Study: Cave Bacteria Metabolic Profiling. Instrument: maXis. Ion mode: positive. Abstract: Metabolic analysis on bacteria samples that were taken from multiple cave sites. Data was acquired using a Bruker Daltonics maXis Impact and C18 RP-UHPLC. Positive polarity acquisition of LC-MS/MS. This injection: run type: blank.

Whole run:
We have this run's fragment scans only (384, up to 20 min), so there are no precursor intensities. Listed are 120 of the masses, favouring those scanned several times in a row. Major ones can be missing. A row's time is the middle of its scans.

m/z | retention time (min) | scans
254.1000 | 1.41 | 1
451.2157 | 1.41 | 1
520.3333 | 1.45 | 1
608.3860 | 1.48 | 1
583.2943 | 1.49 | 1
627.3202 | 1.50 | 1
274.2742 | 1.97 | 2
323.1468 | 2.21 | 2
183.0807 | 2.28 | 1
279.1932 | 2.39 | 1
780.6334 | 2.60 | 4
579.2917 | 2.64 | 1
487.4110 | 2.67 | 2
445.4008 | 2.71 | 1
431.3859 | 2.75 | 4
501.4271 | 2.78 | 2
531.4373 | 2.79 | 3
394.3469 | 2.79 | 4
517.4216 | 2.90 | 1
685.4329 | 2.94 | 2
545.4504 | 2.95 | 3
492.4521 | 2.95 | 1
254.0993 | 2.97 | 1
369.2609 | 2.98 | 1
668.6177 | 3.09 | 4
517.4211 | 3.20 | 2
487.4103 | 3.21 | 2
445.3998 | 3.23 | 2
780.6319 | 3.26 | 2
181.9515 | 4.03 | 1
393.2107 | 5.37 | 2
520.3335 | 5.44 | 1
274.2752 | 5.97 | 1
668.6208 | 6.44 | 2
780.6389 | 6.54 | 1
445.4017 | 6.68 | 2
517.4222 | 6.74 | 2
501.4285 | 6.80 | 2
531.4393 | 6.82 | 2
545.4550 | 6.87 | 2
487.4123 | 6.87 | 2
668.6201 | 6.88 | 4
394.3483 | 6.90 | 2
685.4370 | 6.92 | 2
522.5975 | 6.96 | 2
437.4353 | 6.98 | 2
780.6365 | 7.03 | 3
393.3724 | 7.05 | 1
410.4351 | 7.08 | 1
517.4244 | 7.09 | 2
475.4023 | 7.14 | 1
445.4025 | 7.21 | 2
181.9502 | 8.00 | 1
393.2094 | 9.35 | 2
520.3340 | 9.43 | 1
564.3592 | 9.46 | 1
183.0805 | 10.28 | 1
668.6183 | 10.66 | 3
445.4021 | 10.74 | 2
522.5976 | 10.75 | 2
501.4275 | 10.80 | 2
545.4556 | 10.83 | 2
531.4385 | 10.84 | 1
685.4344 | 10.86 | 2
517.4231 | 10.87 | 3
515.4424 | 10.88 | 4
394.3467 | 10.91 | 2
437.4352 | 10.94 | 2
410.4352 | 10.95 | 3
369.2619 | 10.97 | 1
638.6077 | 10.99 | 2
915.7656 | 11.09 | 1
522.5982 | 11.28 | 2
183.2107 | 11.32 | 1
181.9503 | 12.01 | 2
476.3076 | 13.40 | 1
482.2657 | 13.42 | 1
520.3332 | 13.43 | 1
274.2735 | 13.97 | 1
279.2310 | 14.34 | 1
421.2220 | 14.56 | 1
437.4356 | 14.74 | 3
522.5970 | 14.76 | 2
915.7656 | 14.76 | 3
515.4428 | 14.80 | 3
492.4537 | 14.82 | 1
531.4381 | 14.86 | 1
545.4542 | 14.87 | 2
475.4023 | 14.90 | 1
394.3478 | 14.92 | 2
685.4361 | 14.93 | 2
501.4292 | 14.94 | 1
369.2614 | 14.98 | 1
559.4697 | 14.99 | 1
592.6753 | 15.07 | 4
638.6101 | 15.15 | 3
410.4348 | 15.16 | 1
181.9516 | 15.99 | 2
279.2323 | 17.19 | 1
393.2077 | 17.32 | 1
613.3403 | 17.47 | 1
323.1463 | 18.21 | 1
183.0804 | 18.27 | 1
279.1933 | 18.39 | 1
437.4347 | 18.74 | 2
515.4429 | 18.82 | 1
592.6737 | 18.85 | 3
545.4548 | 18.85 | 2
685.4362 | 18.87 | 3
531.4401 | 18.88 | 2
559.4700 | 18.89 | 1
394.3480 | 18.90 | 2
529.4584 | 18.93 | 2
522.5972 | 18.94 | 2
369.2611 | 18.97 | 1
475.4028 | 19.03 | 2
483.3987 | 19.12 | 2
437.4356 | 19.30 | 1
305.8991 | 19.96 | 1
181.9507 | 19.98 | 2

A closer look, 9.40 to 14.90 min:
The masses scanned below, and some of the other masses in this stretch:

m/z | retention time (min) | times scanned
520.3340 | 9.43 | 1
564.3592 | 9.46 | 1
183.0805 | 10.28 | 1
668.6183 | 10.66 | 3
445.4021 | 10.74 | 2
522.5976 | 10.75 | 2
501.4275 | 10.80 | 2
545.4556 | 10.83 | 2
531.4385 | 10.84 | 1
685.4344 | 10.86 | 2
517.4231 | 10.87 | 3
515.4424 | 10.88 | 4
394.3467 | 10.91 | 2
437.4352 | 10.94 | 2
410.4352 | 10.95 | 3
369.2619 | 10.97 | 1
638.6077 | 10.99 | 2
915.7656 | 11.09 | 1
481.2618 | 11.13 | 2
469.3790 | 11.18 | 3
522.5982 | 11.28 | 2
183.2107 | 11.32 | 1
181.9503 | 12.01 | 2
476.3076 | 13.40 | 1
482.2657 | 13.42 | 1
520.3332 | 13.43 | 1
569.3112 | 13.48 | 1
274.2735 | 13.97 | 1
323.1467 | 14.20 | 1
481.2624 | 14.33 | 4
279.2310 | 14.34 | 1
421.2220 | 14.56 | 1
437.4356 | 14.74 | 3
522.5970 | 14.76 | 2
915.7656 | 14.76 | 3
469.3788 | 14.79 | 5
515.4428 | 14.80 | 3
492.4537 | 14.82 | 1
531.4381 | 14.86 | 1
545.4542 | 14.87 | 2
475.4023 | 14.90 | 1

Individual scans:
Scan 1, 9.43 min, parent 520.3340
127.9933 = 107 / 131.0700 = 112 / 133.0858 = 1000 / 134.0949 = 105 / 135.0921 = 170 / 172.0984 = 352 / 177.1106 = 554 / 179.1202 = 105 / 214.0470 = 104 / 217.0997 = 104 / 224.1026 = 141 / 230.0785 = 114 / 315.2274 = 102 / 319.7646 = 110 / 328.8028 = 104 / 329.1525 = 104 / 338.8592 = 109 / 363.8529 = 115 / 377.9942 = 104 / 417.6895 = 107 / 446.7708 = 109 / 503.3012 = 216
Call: Best ion formula, uncertain: C22H50NO12+. Confidence 0.74.
Assigned peaks:
- 503.3012: C22H47O12+ (loss of NH3)
- 217.0997: C17H13+
- 177.1106: C8H17O4+
- 172.0984: C8H14NO3+
- 133.0858: C6H13O3+
- 131.0700: C6H11O3+

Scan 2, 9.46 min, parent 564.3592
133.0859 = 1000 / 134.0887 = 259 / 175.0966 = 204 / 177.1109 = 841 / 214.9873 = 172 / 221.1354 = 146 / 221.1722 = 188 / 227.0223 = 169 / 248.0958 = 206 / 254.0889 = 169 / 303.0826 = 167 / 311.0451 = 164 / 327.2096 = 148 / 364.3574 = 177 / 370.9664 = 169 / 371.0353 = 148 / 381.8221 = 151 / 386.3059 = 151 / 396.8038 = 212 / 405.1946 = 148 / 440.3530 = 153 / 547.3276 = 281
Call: Likely dodecaethylene glycol, OCCOCCOCCOCCOCCOCCOCCOCCOCCOCCOCCOCCO (C24H50O13, [M+NH4]+).

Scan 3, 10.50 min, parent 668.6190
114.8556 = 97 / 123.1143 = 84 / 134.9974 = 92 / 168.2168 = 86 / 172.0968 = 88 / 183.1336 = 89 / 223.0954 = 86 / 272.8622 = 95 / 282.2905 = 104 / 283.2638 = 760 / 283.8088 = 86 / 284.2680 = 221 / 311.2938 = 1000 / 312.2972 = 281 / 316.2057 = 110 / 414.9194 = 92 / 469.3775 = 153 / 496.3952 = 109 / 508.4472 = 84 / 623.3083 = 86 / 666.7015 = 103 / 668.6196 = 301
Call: Best ion formula, uncertain: C41H82NO5+. Confidence 0.68.
Assigned peaks:
- 668.6196: precursor
- 311.2938: C20H39O2+
- 283.2638: C18H35O2+
- 172.0968: C8H14NO3+

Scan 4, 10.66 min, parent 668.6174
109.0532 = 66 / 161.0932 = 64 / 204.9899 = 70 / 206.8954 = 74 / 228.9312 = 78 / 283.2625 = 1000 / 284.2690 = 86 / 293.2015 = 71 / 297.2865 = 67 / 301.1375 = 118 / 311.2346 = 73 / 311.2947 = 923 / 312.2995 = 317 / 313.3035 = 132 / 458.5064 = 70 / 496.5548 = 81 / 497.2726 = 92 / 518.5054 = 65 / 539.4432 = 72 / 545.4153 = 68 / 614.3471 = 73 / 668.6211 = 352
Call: Best ion formula, uncertain: C41H82NO5+. Confidence 0.57.
Assigned peaks:
- 668.6211: precursor
- 311.2947: C20H39O2+
- 311.2346: C22H31O+
- 283.2625: C18H35O2+

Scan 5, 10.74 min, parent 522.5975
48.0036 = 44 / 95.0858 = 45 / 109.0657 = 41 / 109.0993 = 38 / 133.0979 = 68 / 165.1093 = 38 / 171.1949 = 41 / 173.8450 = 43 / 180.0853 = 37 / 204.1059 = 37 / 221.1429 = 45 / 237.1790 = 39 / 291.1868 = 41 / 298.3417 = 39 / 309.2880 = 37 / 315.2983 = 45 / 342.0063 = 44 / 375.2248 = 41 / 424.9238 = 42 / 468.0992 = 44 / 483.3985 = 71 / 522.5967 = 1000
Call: Best ion formula, uncertain: C36H76N+. The call may need more than this one scan.

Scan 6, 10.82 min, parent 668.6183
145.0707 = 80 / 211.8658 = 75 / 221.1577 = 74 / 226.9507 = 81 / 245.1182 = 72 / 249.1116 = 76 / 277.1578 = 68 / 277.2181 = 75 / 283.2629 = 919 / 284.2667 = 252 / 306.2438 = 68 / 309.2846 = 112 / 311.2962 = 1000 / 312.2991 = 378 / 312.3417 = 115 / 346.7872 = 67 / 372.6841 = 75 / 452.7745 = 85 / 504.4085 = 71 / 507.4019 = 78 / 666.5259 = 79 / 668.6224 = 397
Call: Best ion formula, uncertain: C41H82NO5+. Confidence 0.77.
Assigned peaks:
- 668.6224: precursor
- 311.2962: C20H39O2+
- 306.2438: C19H32NO2+
- 283.2629: C18H35O2+
- 277.2181: C18H29O2+

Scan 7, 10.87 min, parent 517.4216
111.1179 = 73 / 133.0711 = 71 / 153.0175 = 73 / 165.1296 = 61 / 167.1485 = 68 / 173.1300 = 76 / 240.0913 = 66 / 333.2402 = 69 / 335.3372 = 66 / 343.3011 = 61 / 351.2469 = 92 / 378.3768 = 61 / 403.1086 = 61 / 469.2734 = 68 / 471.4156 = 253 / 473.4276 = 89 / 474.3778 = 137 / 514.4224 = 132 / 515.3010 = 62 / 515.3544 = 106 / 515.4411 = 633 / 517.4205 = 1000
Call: Precursor loses CH2O2 to 471.4156. Small ions: 111.1179 C8H15+. No formula scored well. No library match.

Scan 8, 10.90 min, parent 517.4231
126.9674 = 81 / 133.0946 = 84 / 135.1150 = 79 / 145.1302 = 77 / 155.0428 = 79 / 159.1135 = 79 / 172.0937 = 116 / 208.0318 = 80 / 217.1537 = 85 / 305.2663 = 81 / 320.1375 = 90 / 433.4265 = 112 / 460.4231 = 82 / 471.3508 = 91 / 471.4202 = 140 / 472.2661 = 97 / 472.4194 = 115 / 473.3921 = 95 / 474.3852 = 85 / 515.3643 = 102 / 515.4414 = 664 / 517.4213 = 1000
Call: Precursor loses CH2O2 to 471.4202. No formula scored well. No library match.

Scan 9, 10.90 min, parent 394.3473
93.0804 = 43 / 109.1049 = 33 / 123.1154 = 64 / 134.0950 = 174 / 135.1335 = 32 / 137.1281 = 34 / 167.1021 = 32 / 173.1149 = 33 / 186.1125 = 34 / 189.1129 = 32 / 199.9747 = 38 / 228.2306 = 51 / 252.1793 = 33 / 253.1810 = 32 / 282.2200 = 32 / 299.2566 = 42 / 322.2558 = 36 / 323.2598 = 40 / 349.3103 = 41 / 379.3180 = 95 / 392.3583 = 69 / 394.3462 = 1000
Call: Best ion formula, uncertain: C28H44N+. This scan alone may not settle the call.

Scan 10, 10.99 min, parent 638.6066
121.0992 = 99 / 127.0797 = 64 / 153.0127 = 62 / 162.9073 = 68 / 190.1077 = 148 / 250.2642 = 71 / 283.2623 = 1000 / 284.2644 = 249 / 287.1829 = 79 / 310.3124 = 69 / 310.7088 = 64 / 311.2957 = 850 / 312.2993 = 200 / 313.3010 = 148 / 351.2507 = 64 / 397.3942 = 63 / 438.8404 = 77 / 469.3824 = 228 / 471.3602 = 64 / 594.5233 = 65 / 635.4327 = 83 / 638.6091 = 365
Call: Best ion formula, uncertain: C40H80NO4+. Confidence 0.57.
Assigned peaks:
- 638.6091: precursor
- 311.2957: C20H39O2+
- 310.3124: C20H40NO+
- 283.2623: C18H35O2+
- 190.1077: C8H16NO4+

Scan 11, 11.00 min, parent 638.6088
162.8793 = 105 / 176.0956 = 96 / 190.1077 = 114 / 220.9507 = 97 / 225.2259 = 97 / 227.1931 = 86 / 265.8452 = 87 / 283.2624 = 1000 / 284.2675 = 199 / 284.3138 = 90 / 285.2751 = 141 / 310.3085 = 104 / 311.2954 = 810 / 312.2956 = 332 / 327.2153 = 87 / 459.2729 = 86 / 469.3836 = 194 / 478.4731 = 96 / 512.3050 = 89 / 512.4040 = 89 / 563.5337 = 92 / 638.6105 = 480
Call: Best ion formula, uncertain: C40H80NO4+. Confidence 0.57.
Assigned peaks:
- 638.6105: precursor
- 563.5337: C37H71O3+ (loss of C3H9NO)
- 311.2954: C20H39O2+
- 310.3085: C20H40NO+
- 283.2624: C18H35O2+
- 190.1077: C8H16NO4+

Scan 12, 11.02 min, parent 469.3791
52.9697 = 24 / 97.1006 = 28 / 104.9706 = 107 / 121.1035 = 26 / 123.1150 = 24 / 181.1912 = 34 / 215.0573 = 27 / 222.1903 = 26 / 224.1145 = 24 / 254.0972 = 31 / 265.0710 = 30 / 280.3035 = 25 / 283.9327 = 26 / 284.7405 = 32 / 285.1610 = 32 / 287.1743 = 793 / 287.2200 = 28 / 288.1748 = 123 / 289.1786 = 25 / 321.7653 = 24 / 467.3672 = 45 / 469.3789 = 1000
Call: [M+Na]+ of C26H55O3P; probably ditridecyl hydrogen phosphite, CCCCCCCCCCCCCOP(O)OCCCCCCCCCCCCC or a near isomer. Confidence 0.71.
Assigned peaks:
- 469.3789: precursor
- 287.1743: C13H29NaO3P+
- 285.1610: C13H27NaO3P+
- 104.9706: H3NaO3P+

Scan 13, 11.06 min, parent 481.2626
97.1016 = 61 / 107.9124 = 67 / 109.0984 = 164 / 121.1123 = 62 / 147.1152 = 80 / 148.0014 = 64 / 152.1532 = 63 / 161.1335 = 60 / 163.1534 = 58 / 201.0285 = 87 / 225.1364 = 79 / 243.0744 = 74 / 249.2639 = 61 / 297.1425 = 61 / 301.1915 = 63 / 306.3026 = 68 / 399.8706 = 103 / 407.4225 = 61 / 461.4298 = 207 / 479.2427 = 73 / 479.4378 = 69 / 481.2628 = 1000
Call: Small ions: 97.1016 C7H13+. No formula scored well. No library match.

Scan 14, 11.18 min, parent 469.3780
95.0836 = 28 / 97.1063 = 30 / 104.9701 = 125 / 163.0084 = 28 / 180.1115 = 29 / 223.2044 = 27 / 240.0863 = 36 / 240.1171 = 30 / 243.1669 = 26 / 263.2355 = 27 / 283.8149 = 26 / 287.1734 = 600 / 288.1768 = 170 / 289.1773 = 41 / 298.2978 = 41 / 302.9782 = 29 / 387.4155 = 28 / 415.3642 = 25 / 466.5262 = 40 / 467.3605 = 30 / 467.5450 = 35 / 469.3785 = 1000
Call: Best ion formula, uncertain: C26H55NaO3P+. Confidence 0.57.
Assigned peaks:
- 469.3785: precursor
- 287.1734: C13H29NaO3P+
- 104.9701: H3NaO3P+
Possible structures for C26H55O3P [M+Na]+ (probability):
- ditridecyl hydrogen phosphite, CCCCCCCCCCCCCOP(O)OCCCCCCCCCCCCC (0.38)
- something else (0.62)

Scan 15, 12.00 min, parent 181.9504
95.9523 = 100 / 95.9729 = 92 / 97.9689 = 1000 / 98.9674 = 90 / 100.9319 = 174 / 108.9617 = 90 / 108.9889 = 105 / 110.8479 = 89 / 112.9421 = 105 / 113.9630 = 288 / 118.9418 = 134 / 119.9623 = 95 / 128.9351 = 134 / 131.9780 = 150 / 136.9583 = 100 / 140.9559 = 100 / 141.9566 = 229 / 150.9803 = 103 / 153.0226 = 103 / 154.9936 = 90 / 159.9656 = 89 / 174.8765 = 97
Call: Likely inorganic or metal-containing ion. Confidence 0.80.

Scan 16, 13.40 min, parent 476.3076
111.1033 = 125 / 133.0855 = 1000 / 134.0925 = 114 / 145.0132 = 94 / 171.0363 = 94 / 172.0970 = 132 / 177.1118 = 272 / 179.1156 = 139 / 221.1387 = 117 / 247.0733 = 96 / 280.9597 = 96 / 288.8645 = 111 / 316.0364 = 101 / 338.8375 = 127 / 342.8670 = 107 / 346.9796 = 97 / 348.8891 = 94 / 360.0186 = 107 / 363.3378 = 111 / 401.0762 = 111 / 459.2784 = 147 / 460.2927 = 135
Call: [M+NH4]+ of C20H42O11; best candidate, uncertain: decaethylene glycol, OCCOCCOCCOCCOCCOCCOCCOCCOCCOCCO. Confidence 0.63.
Assigned peaks:
- 459.2784: C20H43O11+ (loss of NH3)
- 221.1387: C10H21O5+
- 177.1118: C8H17O4+
- 172.0970: C8H14NO3+
- 145.0132: C5H5O5+
- 133.0855: C6H13O3+
Possible structures for C20H42O11 [M+NH4]+ (probability):
- decaethylene glycol, OCCOCCOCCOCCOCCOCCOCCOCCOCCOCCO (0.63)
- something else (0.37)

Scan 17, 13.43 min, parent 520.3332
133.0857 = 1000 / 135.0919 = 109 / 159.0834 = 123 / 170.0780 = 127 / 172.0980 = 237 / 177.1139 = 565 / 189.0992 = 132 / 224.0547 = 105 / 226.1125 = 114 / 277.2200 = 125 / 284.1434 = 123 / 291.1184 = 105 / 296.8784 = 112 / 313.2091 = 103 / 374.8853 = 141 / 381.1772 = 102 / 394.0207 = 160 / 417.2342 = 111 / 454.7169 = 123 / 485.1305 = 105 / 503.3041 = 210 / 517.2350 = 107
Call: Best ion formula, uncertain: C22H50NO12+. Confidence 0.74.
Assigned peaks:
- 503.3041: C22H47O12+ (loss of NH3)
- 417.2342: C17H37O11+
- 224.0547: C10H10NO5+
- 177.1139: C8H17O4+
- 172.0980: C8H14NO3+
- 133.0857: C6H13O3+

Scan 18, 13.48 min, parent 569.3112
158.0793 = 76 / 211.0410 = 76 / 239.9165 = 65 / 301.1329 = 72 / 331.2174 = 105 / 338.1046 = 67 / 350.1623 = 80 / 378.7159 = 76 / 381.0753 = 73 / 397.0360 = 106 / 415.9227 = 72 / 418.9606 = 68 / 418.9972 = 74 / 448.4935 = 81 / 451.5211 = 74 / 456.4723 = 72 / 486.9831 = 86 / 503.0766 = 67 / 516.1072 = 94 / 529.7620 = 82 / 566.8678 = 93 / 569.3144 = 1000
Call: Best ion formula, uncertain: C24H50NaO13+. This ion alone may not settle the call.

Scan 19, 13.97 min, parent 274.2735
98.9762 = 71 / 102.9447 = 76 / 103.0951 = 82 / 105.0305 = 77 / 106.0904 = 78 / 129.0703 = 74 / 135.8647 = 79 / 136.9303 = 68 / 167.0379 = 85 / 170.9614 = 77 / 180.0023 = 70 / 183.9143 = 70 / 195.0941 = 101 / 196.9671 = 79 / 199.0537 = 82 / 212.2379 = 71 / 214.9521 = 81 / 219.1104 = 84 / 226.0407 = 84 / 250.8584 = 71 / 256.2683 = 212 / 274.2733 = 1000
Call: Best ion formula, uncertain: C16H36NO2+. This scan alone may not settle the call.

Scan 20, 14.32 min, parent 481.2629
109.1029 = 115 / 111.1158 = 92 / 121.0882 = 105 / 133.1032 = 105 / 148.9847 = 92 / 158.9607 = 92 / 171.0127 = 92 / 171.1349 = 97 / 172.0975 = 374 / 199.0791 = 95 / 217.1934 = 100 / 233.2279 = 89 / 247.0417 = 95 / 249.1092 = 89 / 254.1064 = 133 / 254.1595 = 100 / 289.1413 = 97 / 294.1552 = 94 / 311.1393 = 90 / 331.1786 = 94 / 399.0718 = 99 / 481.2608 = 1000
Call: Small ions: 111.1158 C8H15+, 109.1029 C8H13+. No formula scored well. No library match.

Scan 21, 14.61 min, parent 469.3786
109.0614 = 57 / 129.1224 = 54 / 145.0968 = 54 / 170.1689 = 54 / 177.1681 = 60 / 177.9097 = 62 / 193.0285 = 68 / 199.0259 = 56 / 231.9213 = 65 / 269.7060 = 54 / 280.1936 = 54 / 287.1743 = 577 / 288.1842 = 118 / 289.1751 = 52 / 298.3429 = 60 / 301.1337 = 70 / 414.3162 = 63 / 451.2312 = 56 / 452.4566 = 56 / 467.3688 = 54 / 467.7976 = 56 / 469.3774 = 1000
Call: No formula scored well. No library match.

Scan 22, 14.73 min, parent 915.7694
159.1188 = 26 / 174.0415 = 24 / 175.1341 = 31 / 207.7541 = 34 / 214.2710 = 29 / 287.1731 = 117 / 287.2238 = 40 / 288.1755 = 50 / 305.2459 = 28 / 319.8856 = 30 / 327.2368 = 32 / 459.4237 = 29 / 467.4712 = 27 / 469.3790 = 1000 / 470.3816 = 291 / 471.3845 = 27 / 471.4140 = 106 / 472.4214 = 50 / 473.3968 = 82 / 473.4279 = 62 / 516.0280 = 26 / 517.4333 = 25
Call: Best ion formula, uncertain: C52H110NaO6P2+. Confidence 0.68.
Assigned peaks:
- 287.1731: C13H29NaO3P+

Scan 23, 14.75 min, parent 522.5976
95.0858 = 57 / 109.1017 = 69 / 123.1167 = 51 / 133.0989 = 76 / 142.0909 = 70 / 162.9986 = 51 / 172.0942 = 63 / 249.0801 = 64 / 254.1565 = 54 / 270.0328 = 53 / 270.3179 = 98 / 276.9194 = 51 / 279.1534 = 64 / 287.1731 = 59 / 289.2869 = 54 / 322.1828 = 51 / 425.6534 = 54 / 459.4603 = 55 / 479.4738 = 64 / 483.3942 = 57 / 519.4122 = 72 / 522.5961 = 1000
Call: Best ion formula, uncertain: C36H76N+.

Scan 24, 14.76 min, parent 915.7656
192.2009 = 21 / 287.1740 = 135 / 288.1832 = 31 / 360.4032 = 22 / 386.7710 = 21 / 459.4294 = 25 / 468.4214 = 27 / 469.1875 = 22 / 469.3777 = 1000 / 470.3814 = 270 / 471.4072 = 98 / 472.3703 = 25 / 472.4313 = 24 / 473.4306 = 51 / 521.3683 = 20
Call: Best ion formula, uncertain: C52H110NaO6P2+. Confidence 0.68.

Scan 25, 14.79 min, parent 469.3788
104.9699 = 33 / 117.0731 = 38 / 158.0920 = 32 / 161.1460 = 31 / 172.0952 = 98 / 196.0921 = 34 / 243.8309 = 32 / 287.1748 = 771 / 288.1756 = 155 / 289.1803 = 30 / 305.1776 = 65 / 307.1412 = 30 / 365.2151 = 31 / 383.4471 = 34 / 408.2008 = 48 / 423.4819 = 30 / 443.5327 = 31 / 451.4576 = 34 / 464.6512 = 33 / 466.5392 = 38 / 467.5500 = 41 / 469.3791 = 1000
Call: [M+Na]+ of C26H55O3P; probably ditridecyl hydrogen phosphite, CCCCCCCCCCCCCOP(O)OCCCCCCCCCCCCC or a near isomer. Confidence 0.71.
Assigned peaks:
- 469.3791: precursor
- 287.1748: C13H29NaO3P+
- 104.9699: H3NaO3P+

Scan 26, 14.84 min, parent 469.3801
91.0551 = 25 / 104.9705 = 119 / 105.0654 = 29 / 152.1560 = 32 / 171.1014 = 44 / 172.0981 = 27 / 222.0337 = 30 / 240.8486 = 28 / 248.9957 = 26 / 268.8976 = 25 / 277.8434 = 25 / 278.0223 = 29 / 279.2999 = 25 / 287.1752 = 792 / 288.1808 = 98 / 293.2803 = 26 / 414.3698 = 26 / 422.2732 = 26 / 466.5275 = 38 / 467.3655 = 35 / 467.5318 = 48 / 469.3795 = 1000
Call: Ranked ion formulas (unconfirmed): C30H49N2O2+, score 0.13. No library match.

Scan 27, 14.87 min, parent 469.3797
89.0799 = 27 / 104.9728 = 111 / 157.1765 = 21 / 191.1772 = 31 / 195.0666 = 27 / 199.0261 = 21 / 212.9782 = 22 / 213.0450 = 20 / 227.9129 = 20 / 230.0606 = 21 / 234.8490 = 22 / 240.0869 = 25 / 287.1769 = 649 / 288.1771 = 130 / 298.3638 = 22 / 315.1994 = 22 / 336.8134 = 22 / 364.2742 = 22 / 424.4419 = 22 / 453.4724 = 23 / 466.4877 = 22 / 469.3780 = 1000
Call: Ranked ion formulas (unconfirmed): C30H49N2O2+, score 0.10. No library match.

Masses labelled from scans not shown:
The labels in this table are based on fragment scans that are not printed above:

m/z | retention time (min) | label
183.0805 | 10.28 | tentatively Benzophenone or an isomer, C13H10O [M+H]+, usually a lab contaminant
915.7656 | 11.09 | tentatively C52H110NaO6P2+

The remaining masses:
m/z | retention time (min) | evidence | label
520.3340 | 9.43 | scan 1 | tentatively C22H50NO12+
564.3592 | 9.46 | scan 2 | likely dodecaethylene glycol, C24H50O13 [M+NH4]+, usually a lab contaminant
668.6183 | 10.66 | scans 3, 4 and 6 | tentatively C41H82NO5+
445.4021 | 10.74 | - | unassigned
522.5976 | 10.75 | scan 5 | tentatively C36H76N+
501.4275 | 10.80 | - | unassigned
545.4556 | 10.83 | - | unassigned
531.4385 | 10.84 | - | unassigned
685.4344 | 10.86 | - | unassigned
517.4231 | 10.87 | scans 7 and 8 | unassigned
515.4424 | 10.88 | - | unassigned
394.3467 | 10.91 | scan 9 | tentatively C28H44N+
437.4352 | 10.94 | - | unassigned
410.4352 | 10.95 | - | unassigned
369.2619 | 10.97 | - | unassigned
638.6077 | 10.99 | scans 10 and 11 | tentatively C40H80NO4+
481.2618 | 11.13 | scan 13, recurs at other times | unassigned (perhaps background, or a peak's tail)
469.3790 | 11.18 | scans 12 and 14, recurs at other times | likely ditridecyl hydrogen phosphite or an isomer, C26H55O3P [M+Na]+, usually a lab contaminant (perhaps background, or a peak's tail)
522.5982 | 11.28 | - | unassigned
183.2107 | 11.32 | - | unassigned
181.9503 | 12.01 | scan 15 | probably an inorganic or metal-containing ion
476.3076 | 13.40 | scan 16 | tentatively decaethylene glycol, C20H42O11 [M+NH4]+, usually a lab contaminant
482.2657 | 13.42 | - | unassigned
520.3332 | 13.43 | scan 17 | tentatively C22H50NO12+
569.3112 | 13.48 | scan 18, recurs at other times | tentatively C24H50NaO13+ (perhaps background, or a peak's tail)
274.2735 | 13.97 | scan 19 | tentatively C16H36NO2+
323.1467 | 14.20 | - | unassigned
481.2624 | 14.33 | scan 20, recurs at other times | unassigned (perhaps background, or a peak's tail)
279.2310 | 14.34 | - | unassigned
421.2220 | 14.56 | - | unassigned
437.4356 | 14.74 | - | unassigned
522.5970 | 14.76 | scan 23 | tentatively C36H76N+
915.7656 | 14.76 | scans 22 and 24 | tentatively C52H110NaO6P2+
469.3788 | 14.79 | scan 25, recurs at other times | likely ditridecyl hydrogen phosphite or an isomer, C26H55O3P [M+Na]+, usually a lab contaminant (perhaps background, or a peak's tail)
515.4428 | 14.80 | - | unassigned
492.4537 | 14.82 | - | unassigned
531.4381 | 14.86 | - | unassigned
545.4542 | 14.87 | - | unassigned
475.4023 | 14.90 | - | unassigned